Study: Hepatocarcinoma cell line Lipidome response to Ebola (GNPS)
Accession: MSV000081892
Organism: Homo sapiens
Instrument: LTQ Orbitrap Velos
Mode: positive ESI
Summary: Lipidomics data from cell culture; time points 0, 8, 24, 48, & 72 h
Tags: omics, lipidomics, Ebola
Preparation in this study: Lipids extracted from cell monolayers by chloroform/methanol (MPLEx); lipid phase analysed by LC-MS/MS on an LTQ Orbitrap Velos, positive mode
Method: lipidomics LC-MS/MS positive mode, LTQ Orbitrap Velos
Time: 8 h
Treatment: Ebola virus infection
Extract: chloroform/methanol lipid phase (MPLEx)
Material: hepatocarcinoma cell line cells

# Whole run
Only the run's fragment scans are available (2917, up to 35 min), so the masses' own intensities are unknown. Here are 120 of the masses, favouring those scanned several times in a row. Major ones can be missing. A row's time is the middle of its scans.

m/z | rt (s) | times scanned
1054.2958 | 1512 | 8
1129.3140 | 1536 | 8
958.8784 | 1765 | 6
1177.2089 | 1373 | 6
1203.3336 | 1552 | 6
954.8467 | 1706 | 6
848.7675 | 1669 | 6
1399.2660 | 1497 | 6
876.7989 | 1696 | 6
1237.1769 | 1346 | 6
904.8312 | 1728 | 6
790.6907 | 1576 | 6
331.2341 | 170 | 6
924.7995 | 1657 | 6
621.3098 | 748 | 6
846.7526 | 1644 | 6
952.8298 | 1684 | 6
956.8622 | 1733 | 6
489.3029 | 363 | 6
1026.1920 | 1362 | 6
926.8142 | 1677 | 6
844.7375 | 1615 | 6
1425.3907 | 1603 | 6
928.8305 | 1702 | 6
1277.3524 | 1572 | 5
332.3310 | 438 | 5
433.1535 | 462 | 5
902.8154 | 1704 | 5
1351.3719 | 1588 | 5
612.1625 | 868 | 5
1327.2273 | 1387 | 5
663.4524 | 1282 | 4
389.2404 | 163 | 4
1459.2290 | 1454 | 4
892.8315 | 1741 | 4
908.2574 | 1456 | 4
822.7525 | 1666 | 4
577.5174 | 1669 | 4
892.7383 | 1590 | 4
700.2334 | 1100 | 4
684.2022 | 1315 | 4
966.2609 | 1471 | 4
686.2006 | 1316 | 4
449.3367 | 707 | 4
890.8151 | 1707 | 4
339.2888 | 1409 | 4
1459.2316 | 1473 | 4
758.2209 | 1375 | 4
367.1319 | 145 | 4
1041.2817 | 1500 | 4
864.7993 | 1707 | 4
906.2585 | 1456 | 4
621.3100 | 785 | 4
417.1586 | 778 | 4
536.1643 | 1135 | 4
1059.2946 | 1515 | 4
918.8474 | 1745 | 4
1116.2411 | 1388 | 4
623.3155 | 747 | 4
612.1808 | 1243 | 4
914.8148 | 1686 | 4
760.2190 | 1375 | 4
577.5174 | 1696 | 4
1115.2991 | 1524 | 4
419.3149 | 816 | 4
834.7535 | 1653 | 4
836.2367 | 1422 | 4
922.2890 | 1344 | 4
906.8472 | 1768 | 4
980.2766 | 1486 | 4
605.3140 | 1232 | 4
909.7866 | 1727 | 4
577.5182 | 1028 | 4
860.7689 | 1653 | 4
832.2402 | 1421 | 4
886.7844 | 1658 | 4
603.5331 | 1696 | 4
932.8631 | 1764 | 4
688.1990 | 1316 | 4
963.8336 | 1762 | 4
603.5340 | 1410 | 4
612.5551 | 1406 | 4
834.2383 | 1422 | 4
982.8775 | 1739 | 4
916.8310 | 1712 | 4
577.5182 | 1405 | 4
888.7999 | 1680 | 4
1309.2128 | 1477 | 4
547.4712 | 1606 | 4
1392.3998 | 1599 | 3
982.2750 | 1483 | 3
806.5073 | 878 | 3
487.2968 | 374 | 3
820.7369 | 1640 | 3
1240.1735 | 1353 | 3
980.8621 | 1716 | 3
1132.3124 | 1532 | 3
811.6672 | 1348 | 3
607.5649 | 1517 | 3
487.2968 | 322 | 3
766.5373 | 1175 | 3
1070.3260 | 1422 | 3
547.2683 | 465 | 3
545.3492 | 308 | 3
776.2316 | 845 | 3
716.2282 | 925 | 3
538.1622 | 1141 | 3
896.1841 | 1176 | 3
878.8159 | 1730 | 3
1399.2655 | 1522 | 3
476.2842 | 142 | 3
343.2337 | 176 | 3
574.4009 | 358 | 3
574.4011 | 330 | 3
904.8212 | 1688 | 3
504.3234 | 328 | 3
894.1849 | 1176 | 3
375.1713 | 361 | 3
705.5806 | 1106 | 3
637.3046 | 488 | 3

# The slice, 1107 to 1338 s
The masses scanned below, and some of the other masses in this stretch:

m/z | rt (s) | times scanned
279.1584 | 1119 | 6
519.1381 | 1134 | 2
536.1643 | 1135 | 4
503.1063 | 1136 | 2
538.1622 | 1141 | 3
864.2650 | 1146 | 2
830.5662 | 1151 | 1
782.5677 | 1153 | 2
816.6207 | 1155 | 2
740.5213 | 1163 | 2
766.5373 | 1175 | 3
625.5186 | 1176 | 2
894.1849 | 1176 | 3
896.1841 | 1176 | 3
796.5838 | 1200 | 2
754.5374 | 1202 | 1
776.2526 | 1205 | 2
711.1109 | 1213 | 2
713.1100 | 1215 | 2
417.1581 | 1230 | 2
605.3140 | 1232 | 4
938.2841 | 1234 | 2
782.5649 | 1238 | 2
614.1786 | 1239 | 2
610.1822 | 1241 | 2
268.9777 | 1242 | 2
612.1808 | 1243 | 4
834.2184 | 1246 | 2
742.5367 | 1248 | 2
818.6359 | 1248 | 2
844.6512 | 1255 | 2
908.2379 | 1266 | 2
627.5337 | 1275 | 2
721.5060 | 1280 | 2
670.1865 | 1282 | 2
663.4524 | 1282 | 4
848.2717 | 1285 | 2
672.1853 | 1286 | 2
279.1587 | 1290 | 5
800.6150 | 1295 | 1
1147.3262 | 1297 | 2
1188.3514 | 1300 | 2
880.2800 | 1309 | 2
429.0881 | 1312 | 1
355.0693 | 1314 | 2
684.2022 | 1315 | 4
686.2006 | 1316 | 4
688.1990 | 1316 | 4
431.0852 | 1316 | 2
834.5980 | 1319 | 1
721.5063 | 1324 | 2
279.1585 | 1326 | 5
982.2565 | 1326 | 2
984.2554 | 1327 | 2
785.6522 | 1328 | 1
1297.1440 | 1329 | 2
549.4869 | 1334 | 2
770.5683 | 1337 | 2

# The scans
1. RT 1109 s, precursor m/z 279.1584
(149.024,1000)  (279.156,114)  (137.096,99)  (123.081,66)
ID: C16H23O4+; most likely C16H22O4 as [M+H]+. No structure assigned.
Fragment ions:
279.156: precursor
149.024: C8H5O3+
137.096: C9H13O+
123.081: C8H11O+

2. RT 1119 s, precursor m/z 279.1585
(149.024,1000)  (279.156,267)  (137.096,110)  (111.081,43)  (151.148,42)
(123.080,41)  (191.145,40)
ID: C16H23O4+; most likely C16H22O4 as [M+H]+. No structure assigned.
Possible structures for C16H22O4 [M+H]+ (probability):
Dibutyl phthalate, CCCCOC(=O)c1ccccc1C(=O)OCCCC (0.09)
Diisobutyl phthalate, CC(C)COC(=O)c1ccccc1C(=O)OCC(C)C (0.06)
Octyl hydrogen phthalate, CCCCCCCCOC(=O)c1ccccc1C(=O)O (0.05)
something else (0.80)
Fragment ions:
279.156: precursor
151.148: C11H19+
149.024: C8H5O3+
137.096: C9H13O+
123.080: C8H11O+
111.081: C7H11O+

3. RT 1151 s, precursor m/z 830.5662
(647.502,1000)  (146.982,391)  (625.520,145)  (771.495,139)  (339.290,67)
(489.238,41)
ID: C46H82NNaO8P+; most likely C46H82NO8P as [M+Na]+. No structure assigned.
Fragment ions:
771.495: C43H73NaO8P+
625.520: C41H69O4+
489.238: C25H39NaO6P+
339.290: C21H39O3+
146.982: C2H5NaO4P+

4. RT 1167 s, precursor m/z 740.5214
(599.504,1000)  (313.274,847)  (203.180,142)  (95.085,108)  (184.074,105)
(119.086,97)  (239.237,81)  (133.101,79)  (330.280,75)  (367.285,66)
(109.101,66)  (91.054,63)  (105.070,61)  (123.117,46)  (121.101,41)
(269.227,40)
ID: Composition C41H75NO8P+; not identified further.
Fragment ions:
599.504: C39H67O4+
367.285: C22H39O4+
330.280: C22H36NO+
313.274: C19H37O3+
269.227: C20H29+
239.237: C16H31O+
203.180: C15H23+
184.074: C5H15NO4P+
133.101: C10H13+
123.117: C9H15+
121.101: C9H13+
119.086: C9H11+
109.101: C8H13+
105.070: C8H9+
95.085: C7H11+
91.054: C7H7+

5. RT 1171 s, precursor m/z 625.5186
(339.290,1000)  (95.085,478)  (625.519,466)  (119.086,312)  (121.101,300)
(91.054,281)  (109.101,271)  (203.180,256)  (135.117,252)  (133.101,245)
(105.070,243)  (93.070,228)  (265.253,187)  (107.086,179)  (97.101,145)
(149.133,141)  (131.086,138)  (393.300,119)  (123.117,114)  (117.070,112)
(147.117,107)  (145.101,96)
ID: Composition C41H69O4+; not identified further.
Fragment ions:
625.519: precursor
393.300: C24H41O4+
339.290: C21H39O3+
265.253: C18H33O+
203.180: C15H23+
149.133: C11H17+
147.117: C11H15+
145.101: C11H13+
135.117: C10H15+
133.101: C10H13+
131.086: C10H11+
123.117: C9H15+
121.101: C9H13+
119.086: C9H11+
117.070: C9H9+
109.101: C8H13+
107.086: C8H11+
105.070: C8H9+
97.101: C7H13+
95.085: C7H11+
93.070: C7H9+
91.054: C7H7+

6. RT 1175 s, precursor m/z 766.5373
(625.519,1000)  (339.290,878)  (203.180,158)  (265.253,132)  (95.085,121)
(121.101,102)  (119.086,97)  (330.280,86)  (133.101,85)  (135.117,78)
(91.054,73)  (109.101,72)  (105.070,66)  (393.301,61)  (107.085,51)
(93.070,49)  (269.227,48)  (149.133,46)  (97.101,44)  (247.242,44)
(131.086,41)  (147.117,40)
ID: Lipid: PE 38:5 (C43H76NO8P, [M+H]+).
Fragment ions:
625.519: C41H69O4+
393.301: C24H41O4+
339.290: C21H39O3+
330.280: C22H36NO+
269.227: C20H29+
265.253: C18H33O+
247.242: C18H31+
203.180: C15H23+
149.133: C11H17+
147.117: C11H15+
135.117: C10H15+
133.101: C10H13+
131.086: C10H11+
121.101: C9H13+
119.086: C9H11+
109.101: C8H13+
107.085: C8H11+
105.070: C8H9+
97.101: C7H13+
95.085: C7H11+
93.070: C7H9+
91.054: C7H7+

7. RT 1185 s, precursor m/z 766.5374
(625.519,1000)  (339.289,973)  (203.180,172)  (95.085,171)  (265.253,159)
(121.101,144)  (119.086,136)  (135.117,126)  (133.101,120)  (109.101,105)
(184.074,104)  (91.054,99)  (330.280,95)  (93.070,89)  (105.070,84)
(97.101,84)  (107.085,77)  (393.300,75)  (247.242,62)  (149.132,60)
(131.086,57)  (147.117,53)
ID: Composition C43H77NO8P+; not identified further.
Fragment ions:
625.519: C41H69O4+
393.300: C24H41O4+
339.289: C21H39O3+
330.280: C22H36NO+
265.253: C18H33O+
247.242: C18H31+
203.180: C15H23+
184.074: C5H15NO4P+
149.132: C11H17+
147.117: C11H15+
135.117: C10H15+
133.101: C10H13+
131.086: C10H11+
121.101: C9H13+
119.086: C9H11+
109.101: C8H13+
107.085: C8H11+
105.070: C8H9+
97.101: C7H13+
95.085: C7H11+
93.070: C7H9+
91.054: C7H7+

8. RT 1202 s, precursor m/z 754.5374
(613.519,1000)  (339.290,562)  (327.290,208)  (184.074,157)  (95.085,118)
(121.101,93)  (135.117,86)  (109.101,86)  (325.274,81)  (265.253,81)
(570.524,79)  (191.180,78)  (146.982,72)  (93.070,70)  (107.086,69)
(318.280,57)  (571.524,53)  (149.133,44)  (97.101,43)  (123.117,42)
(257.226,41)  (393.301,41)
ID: Composition C42H77NO8P+; not identified further.
Fragment ions:
613.519: C40H69O4+
570.524: C38H68NO2+
393.301: C24H41O4+
339.290: C21H39O3+
327.290: C20H39O3+
325.274: C20H37O3+
318.280: C21H36NO+
265.253: C18H33O+
257.226: C19H29+
191.180: C14H23+
184.074: C5H15NO4P+
149.133: C11H17+
135.117: C10H15+
123.117: C9H15+
121.101: C9H13+
109.101: C8H13+
107.086: C8H11+
97.101: C7H13+
95.085: C7H11+
93.070: C7H9+

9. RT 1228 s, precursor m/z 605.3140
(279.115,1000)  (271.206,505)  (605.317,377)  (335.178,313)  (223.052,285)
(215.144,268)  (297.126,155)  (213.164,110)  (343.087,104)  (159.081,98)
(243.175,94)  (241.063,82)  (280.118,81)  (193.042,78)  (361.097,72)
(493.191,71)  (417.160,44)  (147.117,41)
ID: Level 3: C33H50O6P2 | [M+H]+ | Bis (2,4-di-tert-butylphenyl) pentaerythritol diphosphite or isomer | CC(C)(C)c1ccc(OP2OCC3(CO2)COP(Oc2ccc(C(C)(C)C)cc2C(C)(C)C)OC3)c(C(C)(C)C)c1.
Fragment ions:
605.317: precursor
335.178: C19H28O3P+
279.115: C15H20O3P+
271.206: C19H27O+
243.175: C17H23O+
223.052: C11H12O3P+
215.144: C15H19O+
213.164: C16H21+
159.081: C11H11O+

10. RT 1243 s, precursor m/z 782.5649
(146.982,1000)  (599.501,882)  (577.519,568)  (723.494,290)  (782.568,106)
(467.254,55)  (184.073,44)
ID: Lipid PC 34:1 (C42H82NO8P, [M+Na]+); chains and positions are not fixed.
Fragment ions:
782.568: precursor
723.494: C39H73NaO8P+
599.501: C37H68NaO4+
577.519: C37H69O4+
467.254: C23H41NaO6P+
146.982: C2H5NaO4P+

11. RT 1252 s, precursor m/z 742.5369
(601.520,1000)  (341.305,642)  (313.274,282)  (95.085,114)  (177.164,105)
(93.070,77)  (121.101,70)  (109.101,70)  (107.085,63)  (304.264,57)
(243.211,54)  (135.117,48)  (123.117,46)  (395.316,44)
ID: [M+H]+ of PE 36:3, C41H76NO8P (rule-based lipid annotation). Only the total of carbons and double bonds is known.
Fragment ions:
601.520: C39H69O4+
395.316: C24H43O4+
341.305: C21H41O3+
313.274: C19H37O3+
304.264: C20H34NO+
243.211: C18H27+
177.164: C13H21+
135.117: C10H15+
123.117: C9H15+
121.101: C9H13+
109.101: C8H13+
107.085: C8H11+
95.085: C7H11+
93.070: C7H9+

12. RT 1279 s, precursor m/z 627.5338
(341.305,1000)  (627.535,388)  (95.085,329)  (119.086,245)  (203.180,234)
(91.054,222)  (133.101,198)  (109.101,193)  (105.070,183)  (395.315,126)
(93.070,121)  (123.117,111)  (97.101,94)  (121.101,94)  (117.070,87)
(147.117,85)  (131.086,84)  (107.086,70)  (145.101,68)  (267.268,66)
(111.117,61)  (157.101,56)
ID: Composition C41H71O4+; not identified further.
Fragment ions:
627.535: precursor
395.315: C24H43O4+
341.305: C21H41O3+
267.268: C18H35O+
203.180: C15H23+
157.101: C12H13+
147.117: C11H15+
145.101: C11H13+
133.101: C10H13+
131.086: C10H11+
123.117: C9H15+
121.101: C9H13+
119.086: C9H11+
117.070: C9H9+
111.117: C8H15+
109.101: C8H13+
107.086: C8H11+
105.070: C8H9+
97.101: C7H13+
95.085: C7H11+
93.070: C7H9+
91.054: C7H7+

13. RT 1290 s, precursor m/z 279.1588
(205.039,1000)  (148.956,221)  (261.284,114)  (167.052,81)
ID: Composition C16H23O4+; not identified further. This scan alone may not settle the call. Some main peaks are unassigned, so the spectrum may be mixed.

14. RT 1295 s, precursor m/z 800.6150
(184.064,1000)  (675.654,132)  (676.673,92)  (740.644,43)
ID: Likely the lipid PE 40:2 (C45H86NO8P, [M+H]+). This scan alone may not settle the call.

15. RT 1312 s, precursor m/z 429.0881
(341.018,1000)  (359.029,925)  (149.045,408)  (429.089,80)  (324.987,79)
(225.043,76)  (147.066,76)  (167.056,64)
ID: Likely siloxane background ion.

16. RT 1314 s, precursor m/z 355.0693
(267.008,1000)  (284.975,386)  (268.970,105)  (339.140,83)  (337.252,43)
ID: Likely siloxane background ion. This scan alone may not settle the call.

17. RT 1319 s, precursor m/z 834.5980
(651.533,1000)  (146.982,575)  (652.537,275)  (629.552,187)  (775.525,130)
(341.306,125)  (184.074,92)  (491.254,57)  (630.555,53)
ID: Best ion formula, uncertain: C46H86NNaO8P+.
Fragment ions:
775.525: C43H77NaO8P+
629.552: C41H73O4+
491.254: C25H41NaO6P+
341.306: C21H41O3+
146.982: C2H5NaO4P+

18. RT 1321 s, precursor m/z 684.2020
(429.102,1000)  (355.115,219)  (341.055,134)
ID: Likely siloxane background ion. This scan alone may not settle the call.

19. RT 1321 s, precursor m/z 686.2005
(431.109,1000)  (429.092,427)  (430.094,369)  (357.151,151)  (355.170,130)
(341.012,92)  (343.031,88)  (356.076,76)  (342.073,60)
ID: Likely siloxane background ion. This scan alone may not settle the call.

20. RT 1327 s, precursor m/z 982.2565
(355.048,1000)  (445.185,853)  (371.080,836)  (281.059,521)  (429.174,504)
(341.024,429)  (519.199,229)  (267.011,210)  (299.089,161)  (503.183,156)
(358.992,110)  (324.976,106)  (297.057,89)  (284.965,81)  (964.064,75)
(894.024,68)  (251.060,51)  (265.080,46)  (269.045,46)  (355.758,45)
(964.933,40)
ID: Likely siloxane background ion. This scan alone may not settle the call.

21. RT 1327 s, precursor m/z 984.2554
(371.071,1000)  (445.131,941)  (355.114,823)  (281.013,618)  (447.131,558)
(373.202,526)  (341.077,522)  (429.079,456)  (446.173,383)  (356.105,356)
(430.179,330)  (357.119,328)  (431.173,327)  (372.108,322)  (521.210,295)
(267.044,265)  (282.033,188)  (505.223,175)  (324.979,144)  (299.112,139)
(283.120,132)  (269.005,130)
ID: Likely siloxane background ion. This scan alone may not settle the call.

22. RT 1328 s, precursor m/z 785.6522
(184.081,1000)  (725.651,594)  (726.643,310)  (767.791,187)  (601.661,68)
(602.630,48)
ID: Composition C45H90N2O6P+; not identified further. This scan alone may not settle the call.

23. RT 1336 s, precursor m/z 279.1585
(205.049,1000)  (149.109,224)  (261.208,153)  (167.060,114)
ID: Composition C16H23O4+; not identified further. This scan alone may not settle the call. Some main peaks are unassigned, so the spectrum may be mixed.

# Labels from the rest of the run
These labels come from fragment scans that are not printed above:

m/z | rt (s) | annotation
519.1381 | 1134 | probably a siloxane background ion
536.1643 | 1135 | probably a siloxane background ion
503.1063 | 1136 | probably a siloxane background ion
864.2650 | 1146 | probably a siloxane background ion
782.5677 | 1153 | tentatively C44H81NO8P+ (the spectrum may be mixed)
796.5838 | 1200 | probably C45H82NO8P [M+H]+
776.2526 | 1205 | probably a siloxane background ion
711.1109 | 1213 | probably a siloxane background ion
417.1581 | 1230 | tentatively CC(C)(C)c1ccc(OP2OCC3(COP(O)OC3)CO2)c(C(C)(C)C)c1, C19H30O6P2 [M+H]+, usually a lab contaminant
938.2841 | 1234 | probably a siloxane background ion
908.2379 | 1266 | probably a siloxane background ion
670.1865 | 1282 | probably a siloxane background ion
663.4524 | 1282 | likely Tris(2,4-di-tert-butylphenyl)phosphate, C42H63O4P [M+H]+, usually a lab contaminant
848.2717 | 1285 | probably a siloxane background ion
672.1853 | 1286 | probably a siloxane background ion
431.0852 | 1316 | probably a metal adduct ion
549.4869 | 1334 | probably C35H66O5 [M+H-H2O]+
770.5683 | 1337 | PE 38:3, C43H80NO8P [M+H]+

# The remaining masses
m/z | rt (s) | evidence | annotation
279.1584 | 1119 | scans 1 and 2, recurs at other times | probably C16H22O4 [M+H]+ (perhaps background, or a peak's tail)
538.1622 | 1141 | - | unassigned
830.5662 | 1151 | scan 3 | probably C46H82NO8P [M+Na]+
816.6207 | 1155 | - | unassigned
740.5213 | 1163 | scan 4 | C41H75NO8P+
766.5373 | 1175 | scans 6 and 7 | PE 38:5, C43H76NO8P [M+H]+
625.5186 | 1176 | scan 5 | C41H69O4+
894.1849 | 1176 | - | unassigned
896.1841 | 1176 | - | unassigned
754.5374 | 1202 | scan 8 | C42H77NO8P+
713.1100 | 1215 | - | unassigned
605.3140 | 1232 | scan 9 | tentatively Bis (2,4-di-tert-butylphenyl) pentaerythritol diphosphite or an isomer, C33H50O6P2 [M+H]+, usually a lab contaminant
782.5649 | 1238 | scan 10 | PC 34:1, C42H82NO8P [M+Na]+
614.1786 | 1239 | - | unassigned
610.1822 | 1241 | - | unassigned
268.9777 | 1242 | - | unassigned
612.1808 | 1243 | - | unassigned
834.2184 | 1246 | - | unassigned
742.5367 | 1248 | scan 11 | PE 36:3, C41H76NO8P [M+H]+
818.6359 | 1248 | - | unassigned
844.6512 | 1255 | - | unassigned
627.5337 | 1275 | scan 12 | C41H71O4+
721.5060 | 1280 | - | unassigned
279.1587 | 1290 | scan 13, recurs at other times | probably C16H23O4+ (the spectrum may be mixed) (perhaps background, or a peak's tail)
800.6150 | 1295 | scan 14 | likely PE 40:2, C45H86NO8P [M+H]+
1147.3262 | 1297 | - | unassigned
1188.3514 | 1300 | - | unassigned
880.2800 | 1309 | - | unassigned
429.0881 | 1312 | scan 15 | probably a siloxane background ion
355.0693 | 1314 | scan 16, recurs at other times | probably a siloxane background ion (perhaps background, or a peak's tail)
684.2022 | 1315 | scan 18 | probably a siloxane background ion
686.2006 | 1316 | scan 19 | probably a siloxane background ion
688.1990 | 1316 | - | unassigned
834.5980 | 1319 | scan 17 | tentatively C46H86NNaO8P+
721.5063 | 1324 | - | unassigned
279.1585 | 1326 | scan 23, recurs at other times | probably C16H23O4+ (the spectrum may be mixed) (perhaps background, or a peak's tail)
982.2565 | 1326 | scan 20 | probably a siloxane background ion
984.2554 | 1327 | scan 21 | probably a siloxane background ion
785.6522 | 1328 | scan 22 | probably C45H90N2O6P+
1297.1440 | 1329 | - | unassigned